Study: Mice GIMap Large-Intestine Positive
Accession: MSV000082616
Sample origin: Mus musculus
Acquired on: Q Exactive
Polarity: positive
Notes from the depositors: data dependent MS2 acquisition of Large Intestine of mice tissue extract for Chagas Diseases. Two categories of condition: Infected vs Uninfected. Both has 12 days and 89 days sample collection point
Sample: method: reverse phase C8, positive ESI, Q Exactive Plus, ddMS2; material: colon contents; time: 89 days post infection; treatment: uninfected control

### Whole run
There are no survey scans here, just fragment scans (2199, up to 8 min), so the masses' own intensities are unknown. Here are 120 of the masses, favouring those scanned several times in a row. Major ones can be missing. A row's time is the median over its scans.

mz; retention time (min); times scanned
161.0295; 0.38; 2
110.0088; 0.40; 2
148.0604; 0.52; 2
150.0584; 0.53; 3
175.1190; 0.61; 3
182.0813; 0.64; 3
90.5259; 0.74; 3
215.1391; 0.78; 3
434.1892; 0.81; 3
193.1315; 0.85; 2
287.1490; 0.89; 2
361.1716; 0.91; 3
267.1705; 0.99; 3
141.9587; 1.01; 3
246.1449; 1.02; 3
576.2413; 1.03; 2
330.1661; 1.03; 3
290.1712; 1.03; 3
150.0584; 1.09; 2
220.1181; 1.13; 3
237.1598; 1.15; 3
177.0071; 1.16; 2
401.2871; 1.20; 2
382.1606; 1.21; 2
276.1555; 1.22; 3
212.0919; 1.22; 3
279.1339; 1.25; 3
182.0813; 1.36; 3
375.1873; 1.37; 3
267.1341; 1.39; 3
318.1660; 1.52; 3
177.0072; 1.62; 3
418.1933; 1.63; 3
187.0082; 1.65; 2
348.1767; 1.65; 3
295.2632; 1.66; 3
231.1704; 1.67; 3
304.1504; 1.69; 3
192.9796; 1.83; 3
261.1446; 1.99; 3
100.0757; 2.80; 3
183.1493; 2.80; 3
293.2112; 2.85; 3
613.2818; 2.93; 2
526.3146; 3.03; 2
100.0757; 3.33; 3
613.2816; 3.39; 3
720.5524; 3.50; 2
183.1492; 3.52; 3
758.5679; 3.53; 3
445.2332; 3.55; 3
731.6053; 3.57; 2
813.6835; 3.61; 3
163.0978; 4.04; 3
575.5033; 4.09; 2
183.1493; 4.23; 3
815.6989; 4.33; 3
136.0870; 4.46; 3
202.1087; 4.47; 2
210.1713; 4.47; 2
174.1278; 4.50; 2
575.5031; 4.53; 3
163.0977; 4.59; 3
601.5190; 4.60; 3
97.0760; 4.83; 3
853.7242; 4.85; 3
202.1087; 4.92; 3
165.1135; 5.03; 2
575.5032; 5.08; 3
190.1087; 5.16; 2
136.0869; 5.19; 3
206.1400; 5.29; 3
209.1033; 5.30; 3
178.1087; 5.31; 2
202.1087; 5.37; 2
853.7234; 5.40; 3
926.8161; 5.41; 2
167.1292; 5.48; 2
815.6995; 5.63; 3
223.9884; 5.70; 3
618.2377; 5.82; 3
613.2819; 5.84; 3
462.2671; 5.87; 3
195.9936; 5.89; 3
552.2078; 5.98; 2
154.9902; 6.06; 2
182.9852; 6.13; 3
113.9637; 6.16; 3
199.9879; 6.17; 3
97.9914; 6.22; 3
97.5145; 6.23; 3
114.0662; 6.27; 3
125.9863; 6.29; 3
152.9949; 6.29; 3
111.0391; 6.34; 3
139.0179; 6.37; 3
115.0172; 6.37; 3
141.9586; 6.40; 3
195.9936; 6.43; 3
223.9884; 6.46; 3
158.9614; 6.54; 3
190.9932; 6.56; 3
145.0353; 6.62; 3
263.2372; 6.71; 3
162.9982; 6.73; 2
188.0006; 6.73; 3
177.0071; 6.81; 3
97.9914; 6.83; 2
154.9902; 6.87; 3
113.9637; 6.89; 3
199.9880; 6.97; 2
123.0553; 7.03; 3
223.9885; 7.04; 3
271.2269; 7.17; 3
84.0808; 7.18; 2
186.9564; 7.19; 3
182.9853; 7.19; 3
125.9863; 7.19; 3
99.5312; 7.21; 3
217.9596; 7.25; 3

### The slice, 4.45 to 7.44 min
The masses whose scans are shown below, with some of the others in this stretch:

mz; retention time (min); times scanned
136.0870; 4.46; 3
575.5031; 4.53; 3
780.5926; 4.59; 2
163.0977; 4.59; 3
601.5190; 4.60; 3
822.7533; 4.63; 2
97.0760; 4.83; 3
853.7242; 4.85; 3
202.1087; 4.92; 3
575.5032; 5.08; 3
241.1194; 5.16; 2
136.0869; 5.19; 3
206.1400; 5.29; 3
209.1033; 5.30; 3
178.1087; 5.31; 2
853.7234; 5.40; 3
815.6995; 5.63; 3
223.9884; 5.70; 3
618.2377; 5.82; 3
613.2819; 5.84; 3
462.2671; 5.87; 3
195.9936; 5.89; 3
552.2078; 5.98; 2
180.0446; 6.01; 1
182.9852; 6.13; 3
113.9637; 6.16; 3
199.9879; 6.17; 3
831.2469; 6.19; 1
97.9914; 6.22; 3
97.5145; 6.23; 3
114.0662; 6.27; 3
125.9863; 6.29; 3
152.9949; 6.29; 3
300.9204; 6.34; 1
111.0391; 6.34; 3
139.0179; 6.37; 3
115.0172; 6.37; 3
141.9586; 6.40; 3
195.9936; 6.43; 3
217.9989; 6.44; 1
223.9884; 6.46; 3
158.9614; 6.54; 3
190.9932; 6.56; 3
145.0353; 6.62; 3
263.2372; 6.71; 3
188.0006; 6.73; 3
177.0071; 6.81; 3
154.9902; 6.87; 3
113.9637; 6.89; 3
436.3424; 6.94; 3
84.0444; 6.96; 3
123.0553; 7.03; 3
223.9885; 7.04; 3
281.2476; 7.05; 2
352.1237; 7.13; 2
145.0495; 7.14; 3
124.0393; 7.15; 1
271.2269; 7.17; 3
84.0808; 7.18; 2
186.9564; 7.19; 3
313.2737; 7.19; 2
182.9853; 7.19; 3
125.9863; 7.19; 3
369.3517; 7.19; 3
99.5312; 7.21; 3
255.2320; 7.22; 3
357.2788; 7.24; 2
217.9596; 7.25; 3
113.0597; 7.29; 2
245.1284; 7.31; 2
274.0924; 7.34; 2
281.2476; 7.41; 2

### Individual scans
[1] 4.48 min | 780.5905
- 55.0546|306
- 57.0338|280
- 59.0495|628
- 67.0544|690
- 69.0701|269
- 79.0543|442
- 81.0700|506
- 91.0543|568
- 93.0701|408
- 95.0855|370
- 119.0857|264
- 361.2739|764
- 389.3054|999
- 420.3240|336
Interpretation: The ion is C45H83NO7P+. Likely class: Glycerophospholipids. This scan alone may not settle the call.
Peaks:
  420.3240 C22H47NO4P+
  389.3054 C25H41O3+
  361.2739 C23H37O3+
  119.0857 C9H11+
  95.0855 C7H11+
  93.0701 C7H9+
  91.0543 C7H7+
  81.0700 C6H9+
  79.0543 C6H7+
  69.0701 C5H9+
  67.0544 C5H7+
  59.0495 C3H7O+
  57.0338 C3H5O+
  55.0546 C4H7+

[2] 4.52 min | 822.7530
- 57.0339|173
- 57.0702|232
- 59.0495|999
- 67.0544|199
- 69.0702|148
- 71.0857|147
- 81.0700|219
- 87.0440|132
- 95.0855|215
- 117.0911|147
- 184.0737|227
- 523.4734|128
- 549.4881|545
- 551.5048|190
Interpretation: Lipid: TG 48:1 (C51H96O6, [M+NH4]+). Only the total of carbons and double bonds is known.
Peaks:
  551.5048 C35H67O4+
  549.4881 C35H65O4+
  523.4734 C33H63O4+
  117.0911 C6H13O2+
  95.0855 C7H11+
  87.0440 C4H7O2+
  81.0700 C6H9+
  71.0857 C5H11+
  69.0702 C5H9+
  67.0544 C5H7+
  59.0495 C3H7O+
  57.0702 C4H9+
  57.0339 C3H5O+

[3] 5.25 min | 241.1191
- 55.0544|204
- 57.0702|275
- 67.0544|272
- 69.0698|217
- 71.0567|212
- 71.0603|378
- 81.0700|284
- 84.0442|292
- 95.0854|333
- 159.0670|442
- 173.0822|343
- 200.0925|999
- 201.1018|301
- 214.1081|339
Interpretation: Ion formula probably C12H13N6+. This scan alone may not settle the call.
Peaks:
  214.1081 C11H12N5+ (HCN lost)
  201.1018 C10H11N5+•
  200.0925 C10H10N5+ (C2H3N lost)
  173.0822 C9H9N4+ (C3H4N2 lost)
  159.0670 C8H7N4+ (C4H6N2 lost)
  81.0700 C6H9+
  71.0603 C3H7N2+
  69.0698 C5H9+
  67.0544 C5H7+
  57.0702 C4H9+
  55.0544 C4H7+

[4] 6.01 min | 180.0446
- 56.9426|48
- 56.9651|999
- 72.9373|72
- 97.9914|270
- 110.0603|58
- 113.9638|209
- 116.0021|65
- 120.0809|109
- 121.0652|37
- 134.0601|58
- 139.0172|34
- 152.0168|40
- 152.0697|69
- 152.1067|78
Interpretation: Probably not a sample metabolite as such: calcium adduct ion, CaC6H10N3O+.

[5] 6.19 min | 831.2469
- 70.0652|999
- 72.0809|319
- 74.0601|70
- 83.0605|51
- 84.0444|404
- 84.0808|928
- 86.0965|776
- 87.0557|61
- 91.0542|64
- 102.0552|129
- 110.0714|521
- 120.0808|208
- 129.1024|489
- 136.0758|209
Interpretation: By mass alone: 136.0758 C8H10NO+, 129.1024 C6H13N2O+, 120.0808 C8H10N+, 110.0714 C5H8N3+, 102.0552 C4H8NO2+, 91.0542 C7H7+, 87.0557 C3H7N2O+, 86.0965 C5H12N+, 84.0808 C5H10N+, 84.0444 C4H6NO+, 83.0605 C4H7N2+, 74.0601 C3H8NO+, 72.0809 C4H10N+, 70.0652 C4H8N+. No formula scored well. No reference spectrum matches.

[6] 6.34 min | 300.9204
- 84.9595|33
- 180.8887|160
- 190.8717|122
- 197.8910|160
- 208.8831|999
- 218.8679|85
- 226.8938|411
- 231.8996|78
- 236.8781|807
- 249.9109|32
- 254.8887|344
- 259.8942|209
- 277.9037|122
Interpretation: Likely inorganic or metal-containing ion.

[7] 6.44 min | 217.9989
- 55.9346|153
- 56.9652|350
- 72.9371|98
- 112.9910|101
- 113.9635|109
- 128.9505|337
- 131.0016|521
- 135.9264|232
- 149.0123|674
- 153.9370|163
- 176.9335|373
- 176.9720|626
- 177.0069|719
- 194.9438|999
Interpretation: Probably not a sample metabolite as such: iron adduct ion, FeC5H10N2O4+.

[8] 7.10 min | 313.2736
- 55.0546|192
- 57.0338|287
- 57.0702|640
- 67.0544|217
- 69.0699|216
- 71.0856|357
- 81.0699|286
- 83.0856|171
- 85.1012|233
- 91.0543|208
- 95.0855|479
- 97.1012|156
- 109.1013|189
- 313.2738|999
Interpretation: The ion is C19H37O3+. Likely class: Glycerolipids.
Peaks:
  313.2738 C19H37O3+ precursor
  109.1013 C8H13+
  97.1012 C7H13+
  95.0855 C7H11+
  91.0543 C7H7+
  85.1012 C6H13+
  83.0856 C6H11+
  81.0699 C6H9+
  71.0856 C5H11+
  69.0699 C5H9+
  67.0544 C5H7+
  57.0702 C4H9+
  57.0338 C3H5O+
  55.0546 C4H7+

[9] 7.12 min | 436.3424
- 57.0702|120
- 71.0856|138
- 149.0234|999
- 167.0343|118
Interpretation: Ion C26H46NO4+, likely [M+NH4]+ of C26H42O4; structure open. Likely class: Benzene and substituted derivatives.
Peaks:
  167.0343 C8H7O4+
  149.0234 C8H5O3+
  71.0856 C5H11+
  57.0702 C4H9+

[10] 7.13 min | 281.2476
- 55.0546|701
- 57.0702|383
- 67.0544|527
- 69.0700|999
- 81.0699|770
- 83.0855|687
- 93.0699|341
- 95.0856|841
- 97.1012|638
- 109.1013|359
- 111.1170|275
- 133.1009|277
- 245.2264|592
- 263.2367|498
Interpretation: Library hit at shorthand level: FA 18:2 | C18H32O2 | [M+H]+. (fatty acid).
Peaks:
  263.2367 C18H31O+ (H2O lost)
  245.2264 C18H29+ (2 H2O lost)
  133.1009 C10H13+
  111.1170 C8H15+
  109.1013 C8H13+
  97.1012 C7H13+
  95.0856 C7H11+
  93.0699 C7H9+
  83.0855 C6H11+
  81.0699 C6H9+
  69.0700 C5H9+
  67.0544 C5H7+
  57.0702 C4H9+
  55.0546 C4H7+

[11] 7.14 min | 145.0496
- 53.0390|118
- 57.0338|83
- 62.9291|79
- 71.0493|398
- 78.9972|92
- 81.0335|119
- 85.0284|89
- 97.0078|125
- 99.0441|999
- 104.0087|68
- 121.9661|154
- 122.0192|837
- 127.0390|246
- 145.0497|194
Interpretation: The ion is C6H9O4+.
Peaks:
  145.0497 C6H9O4+ precursor
  127.0390 C6H7O3+ (H2O lost)
  99.0441 C5H7O2+ (CH2O2 lost)
  85.0284 C4H5O2+ (C2H4O2 lost)
  81.0335 C5H5O+ (CH2O2 + H2O lost)
  71.0493 C4H7O+ (C2H2O3 lost)
  57.0338 C3H5O+ (C3H4O3 lost)
  53.0390 C4H5+ (C2H4O4 lost)

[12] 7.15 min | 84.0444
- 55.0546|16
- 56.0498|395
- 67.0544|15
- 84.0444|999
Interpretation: The ion is C4H6NO+. Possibly formed in the source.
Peaks:
  84.0444 C4H6NO+ precursor
  56.0498 C3H6N+ (CO lost)

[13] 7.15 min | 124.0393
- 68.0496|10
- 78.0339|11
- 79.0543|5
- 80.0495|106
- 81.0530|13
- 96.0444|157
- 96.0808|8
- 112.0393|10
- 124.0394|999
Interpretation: The ion is C6H6NO2+.
Peaks:
  124.0394 C6H6NO2+ precursor
  96.0444 C5H6NO+ (CO lost)
  80.0495 C5H6N+ (CO2 lost)
  78.0339 C5H4N+ (CH2O2 lost)
  68.0496 C4H6N+ (C2O2 lost)

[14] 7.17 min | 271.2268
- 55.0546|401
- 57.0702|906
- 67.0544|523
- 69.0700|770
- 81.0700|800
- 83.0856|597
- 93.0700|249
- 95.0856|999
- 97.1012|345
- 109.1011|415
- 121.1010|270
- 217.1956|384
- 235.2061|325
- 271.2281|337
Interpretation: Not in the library, but it fragments like FA 18:2;O offset by -26.0157 = -C2H2. That gives C16H30O3 ([M+H]+). Reads as C2H2 fewer. The link is tentative.
Peaks:
  271.2281 C16H31O3+ precursor
  235.2061 C16H27O+ (2 H2O lost)
  217.1956 C16H25+ (3 H2O lost)
  121.1010 C9H13+
  109.1011 C8H13+
  97.1012 C7H13+
  95.0856 C7H11+
  93.0700 C7H9+
  83.0856 C6H11+
  81.0700 C6H9+
  69.0700 C5H9+
  67.0544 C5H7+
  57.0702 C4H9+
  55.0546 C4H7+

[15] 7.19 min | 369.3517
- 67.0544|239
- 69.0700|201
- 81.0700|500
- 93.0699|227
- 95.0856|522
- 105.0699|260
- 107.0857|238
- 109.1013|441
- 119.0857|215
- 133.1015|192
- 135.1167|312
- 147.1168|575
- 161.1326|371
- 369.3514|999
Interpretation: The ion is C27H45+.
Peaks:
  369.3514 C27H45+ precursor
  161.1326 C12H17+
  147.1168 C11H15+
  135.1167 C10H15+
  133.1015 C10H13+
  119.0857 C9H11+
  109.1013 C8H13+
  107.0857 C8H11+
  105.0699 C8H9+
  95.0856 C7H11+
  93.0699 C7H9+
  81.0700 C6H9+
  69.0700 C5H9+
  67.0544 C5H7+

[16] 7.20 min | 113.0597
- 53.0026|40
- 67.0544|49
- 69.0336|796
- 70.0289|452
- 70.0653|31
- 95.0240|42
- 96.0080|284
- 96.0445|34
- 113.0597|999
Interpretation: The ion is C6H9O2+. Likely class: Carboxylic acids and derivatives.
Ranked candidates for C6H10O3 [M+H-H2O]+:
  (Hydroxyethyl)methacrylate, C=C(C)C(=O)OCCO 0.37
  something else 0.63
Peaks:
  113.0597 C6H9O2+ precursor
  69.0336 C4H5O+ (C2H4O lost)
  67.0544 C5H7+ (CH2O2 lost)
  53.0026 C3HO+ (C3H8O lost)

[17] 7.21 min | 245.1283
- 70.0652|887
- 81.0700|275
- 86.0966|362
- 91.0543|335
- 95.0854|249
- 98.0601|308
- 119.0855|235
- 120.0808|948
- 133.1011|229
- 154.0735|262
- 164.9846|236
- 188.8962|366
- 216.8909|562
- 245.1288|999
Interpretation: Ion C14H17N2O2+, likely [M+H]+ of C14H16N2O2; structure open. Likely class: Carboxylic acids and derivatives.
Ranked candidates for C14H16N2O2 [M+H]+:
  cyclo(L-Phe-D-Pro), O=C1NC(Cc2ccccc2)C(=O)N2CCCC12 0.22
  6-benzyl-1-prop-2-enylpiperazine-2,5-dione, C=CCN1C(=O)CNC(=O)C1Cc1ccccc1 0.04
  O=C1NC(=O)C(Cc2ccccc2)N2CCCC12 0.03
  something else 0.71
Peaks:
  245.1288 C14H17N2O2+ precursor
  154.0735 C7H10N2O2+•
  133.1011 C10H13+
  120.0808 C8H10N+
  119.0855 C9H11+
  98.0601 C5H8NO+
  95.0854 C7H11+
  91.0543 C7H7+
  86.0966 C5H12N+
  81.0700 C6H9+
  70.0652 C4H8N+

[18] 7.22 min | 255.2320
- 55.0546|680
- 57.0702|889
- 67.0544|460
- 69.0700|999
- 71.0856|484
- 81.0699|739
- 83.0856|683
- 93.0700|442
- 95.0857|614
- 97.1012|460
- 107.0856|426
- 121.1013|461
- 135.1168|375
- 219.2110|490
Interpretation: The ion is C16H31O2+. Likely class: Fatty Acyls.
Peaks:
  219.2110 C16H27+ (2 H2O lost)
  135.1168 C10H15+
  121.1013 C9H13+
  107.0856 C8H11+
  97.1012 C7H13+
  95.0857 C7H11+
  93.0700 C7H9+
  83.0856 C6H11+
  81.0699 C6H9+
  71.0856 C5H11+
  69.0700 C5H9+
  67.0544 C5H7+
  57.0702 C4H9+
  55.0546 C4H7+

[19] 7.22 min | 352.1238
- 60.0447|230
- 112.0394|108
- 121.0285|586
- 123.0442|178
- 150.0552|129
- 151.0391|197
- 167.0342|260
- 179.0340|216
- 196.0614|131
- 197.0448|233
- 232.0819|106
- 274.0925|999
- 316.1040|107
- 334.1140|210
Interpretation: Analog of Aceneuramic acid (CC(=O)NC(C(O)CC(=O)C(=O)O)C(O)C(O)C(O)CO); mass difference +42.0106, +C2H2O. So [M+H]+ of C13H21NO10.
Peaks:
  334.1140 C13H20NO9+ (H2O lost)
  274.0925 C11H16NO7+ (C2H6O3 lost)
  232.0819 C9H14NO6+
  179.0340 C9H7O4+
  167.0342 C8H7O4+
  151.0391 C8H7O3+
  150.0552 C8H8NO2+
  123.0442 C7H7O2+
  121.0285 C7H5O2+
  112.0394 C5H6NO2+
  60.0447 C2H6NO+

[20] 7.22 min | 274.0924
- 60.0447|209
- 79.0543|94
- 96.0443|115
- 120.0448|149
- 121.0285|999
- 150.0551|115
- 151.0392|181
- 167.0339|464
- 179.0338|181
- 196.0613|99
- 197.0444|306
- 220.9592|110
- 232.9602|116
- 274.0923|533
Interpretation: The ion is C11H16NO7+. Likely class: Organooxygen compounds.
Peaks:
  274.0923 C11H16NO7+ precursor
  197.0444 C9H9O5+ (C2H7NO2 lost)
  196.0613 C9H10NO4+ (C2H6O3 lost)
  179.0338 C9H7O4+
  167.0339 C8H7O4+
  151.0392 C8H7O3+
  150.0551 C8H8NO2+
  121.0285 C7H5O2+
  120.0448 C7H6NO+
  96.0443 C5H6NO+
  79.0543 C6H7+
  60.0447 C2H6NO+

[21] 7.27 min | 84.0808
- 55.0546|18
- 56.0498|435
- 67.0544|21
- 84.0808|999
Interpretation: The ion is C5H10N+.
Peaks:
  84.0808 C5H10N+ precursor
  67.0544 C5H7+ (NH3 lost)
  56.0498 C3H6N+ (C2H4 lost)
  55.0546 C4H7+ (CH3N lost)

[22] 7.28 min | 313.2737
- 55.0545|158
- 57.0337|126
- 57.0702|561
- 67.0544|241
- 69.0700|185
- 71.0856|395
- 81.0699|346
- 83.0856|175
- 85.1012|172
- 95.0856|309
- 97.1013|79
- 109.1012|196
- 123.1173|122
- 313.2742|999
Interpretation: The ion is C19H37O3+. Likely class: Glycerolipids.
Peaks:
  313.2742 C19H37O3+ precursor
  123.1173 C9H15+
  109.1012 C8H13+
  97.1013 C7H13+
  95.0856 C7H11+
  85.1012 C6H13+
  83.0856 C6H11+
  81.0699 C6H9+
  71.0856 C5H11+
  69.0700 C5H9+
  67.0544 C5H7+
  57.0702 C4H9+
  57.0337 C3H5O+
  55.0545 C4H7+

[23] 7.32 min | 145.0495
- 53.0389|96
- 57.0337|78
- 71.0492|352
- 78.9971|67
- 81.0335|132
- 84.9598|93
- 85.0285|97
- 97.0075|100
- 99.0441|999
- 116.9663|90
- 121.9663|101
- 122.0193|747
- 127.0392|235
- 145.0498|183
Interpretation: The ion is C6H9O4+.
Peaks:
  145.0498 C6H9O4+ precursor
  127.0392 C6H7O3+ (H2O lost)
  99.0441 C5H7O2+ (CH2O2 lost)
  85.0285 C4H5O2+ (C2H4O2 lost)
  81.0335 C5H5O+ (CH2O2 + H2O lost)
  71.0492 C4H7O+ (C2H2O3 lost)
  57.0337 C3H5O+ (C3H4O3 lost)
  53.0389 C4H5+ (C2H4O4 lost)

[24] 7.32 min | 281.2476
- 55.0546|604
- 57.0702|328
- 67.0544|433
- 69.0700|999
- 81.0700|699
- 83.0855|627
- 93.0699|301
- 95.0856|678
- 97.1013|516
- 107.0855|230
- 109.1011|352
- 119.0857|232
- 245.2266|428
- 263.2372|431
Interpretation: The ion is C18H33O2+.
Peaks:
  263.2372 C18H31O+ (H2O lost)
  245.2266 C18H29+ (2 H2O lost)
  119.0857 C9H11+
  109.1011 C8H13+
  107.0855 C8H11+
  97.1013 C7H13+
  95.0856 C7H11+
  93.0699 C7H9+
  83.0855 C6H11+
  81.0700 C6H9+
  69.0700 C5H9+
  67.0544 C5H7+
  57.0702 C4H9+
  55.0546 C4H7+

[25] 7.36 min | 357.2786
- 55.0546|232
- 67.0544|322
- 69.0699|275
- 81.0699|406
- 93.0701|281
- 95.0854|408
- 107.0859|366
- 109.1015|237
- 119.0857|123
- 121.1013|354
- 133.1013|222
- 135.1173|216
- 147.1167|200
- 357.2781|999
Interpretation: Ion formula probably C24H37O2+.
Peaks:
  357.2781 C24H37O2+ precursor
  147.1167 C11H15+
  135.1173 C10H15+
  133.1013 C10H13+
  121.1013 C9H13+
  119.0857 C9H11+
  109.1015 C8H13+
  107.0859 C8H11+
  95.0854 C7H11+
  93.0701 C7H9+
  81.0699 C6H9+
  69.0699 C5H9+
  67.0544 C5H7+
  55.0546 C4H7+

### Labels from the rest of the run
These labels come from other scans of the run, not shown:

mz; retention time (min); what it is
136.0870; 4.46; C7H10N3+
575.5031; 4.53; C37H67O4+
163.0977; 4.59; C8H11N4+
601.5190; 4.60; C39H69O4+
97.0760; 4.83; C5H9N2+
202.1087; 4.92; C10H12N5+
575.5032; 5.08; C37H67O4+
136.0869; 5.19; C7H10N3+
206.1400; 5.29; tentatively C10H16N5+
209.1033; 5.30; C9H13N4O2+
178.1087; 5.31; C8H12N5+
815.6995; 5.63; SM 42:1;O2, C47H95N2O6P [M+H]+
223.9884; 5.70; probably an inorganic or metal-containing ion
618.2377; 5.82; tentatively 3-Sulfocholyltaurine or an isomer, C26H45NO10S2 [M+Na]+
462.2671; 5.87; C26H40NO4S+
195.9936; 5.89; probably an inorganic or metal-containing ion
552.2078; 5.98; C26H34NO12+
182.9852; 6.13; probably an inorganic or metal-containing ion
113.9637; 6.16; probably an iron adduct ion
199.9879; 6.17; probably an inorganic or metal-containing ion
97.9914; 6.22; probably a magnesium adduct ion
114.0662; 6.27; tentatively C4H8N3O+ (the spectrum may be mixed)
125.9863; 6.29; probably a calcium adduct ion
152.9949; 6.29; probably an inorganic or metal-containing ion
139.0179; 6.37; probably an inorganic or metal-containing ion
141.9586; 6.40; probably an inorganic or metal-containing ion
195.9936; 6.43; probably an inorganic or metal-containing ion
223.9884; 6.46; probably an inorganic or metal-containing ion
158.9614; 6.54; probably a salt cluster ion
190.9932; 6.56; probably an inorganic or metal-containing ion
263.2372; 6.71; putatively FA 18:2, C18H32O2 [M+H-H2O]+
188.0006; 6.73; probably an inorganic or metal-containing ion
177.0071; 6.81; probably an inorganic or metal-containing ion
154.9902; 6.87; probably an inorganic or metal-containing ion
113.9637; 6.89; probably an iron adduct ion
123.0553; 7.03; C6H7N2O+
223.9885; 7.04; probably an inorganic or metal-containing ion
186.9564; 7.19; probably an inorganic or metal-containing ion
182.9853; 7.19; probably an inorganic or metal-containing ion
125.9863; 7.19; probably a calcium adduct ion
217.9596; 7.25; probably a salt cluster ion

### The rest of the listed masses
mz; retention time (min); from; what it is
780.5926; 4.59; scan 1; probably C45H83NO7P+
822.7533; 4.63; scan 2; TG 48:1, C51H96O6 [M+NH4]+
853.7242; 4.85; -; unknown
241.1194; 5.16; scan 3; tentatively C12H13N6+
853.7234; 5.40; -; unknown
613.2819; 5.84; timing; probably [M+NH4]+ of the molecule that gives 618.2377 (tentatively 3-Sulfocholyltaurine or an isomer)
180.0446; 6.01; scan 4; probably a calcium adduct ion
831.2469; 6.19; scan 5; unknown
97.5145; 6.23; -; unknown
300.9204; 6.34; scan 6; probably an inorganic or metal-containing ion
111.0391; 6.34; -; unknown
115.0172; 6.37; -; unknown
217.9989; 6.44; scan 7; probably an iron adduct ion
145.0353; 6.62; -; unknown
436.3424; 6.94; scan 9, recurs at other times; probably C26H42O4 [M+NH4]+ (perhaps background, or a peak's tail)
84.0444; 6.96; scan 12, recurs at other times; C4H6NO+ (perhaps background, or a peak's tail)
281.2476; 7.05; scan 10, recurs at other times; putatively FA 18:2, C18H32O2 [M+H]+ (perhaps background, or a peak's tail)
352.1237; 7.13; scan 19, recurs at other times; probably C13H21NO10 [M+H]+ (perhaps background, or a peak's tail)
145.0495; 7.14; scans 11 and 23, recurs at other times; C6H9O4+ (perhaps background, or a peak's tail)
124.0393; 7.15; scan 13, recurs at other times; C6H6NO2+ (perhaps background, or a peak's tail)
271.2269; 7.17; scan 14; probably C16H30O3 [M+H]+
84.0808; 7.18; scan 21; C5H10N+
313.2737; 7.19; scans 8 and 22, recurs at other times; C19H37O3+ (perhaps background, or a peak's tail)
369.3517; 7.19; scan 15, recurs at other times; C27H45+ (perhaps background, or a peak's tail)
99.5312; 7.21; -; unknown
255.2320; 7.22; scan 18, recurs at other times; C16H31O2+ (perhaps background, or a peak's tail)
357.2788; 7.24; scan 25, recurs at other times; tentatively C24H37O2+ (perhaps background, or a peak's tail)
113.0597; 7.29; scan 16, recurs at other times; C6H9O2+ (perhaps background, or a peak's tail)
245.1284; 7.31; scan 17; probably C14H16N2O2 [M+H]+
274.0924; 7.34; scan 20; C11H16NO7+
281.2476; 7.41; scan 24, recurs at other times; C18H33O2+ (perhaps background, or a peak's tail)

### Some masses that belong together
- At 5.82 min, 2 masses probably come from one molecule, tentatively 3-Sulfocholyltaurine or an isomer (C26H45NO10S2): 618.2377 [M+Na]+ and 613.2819 [M+NH4]+.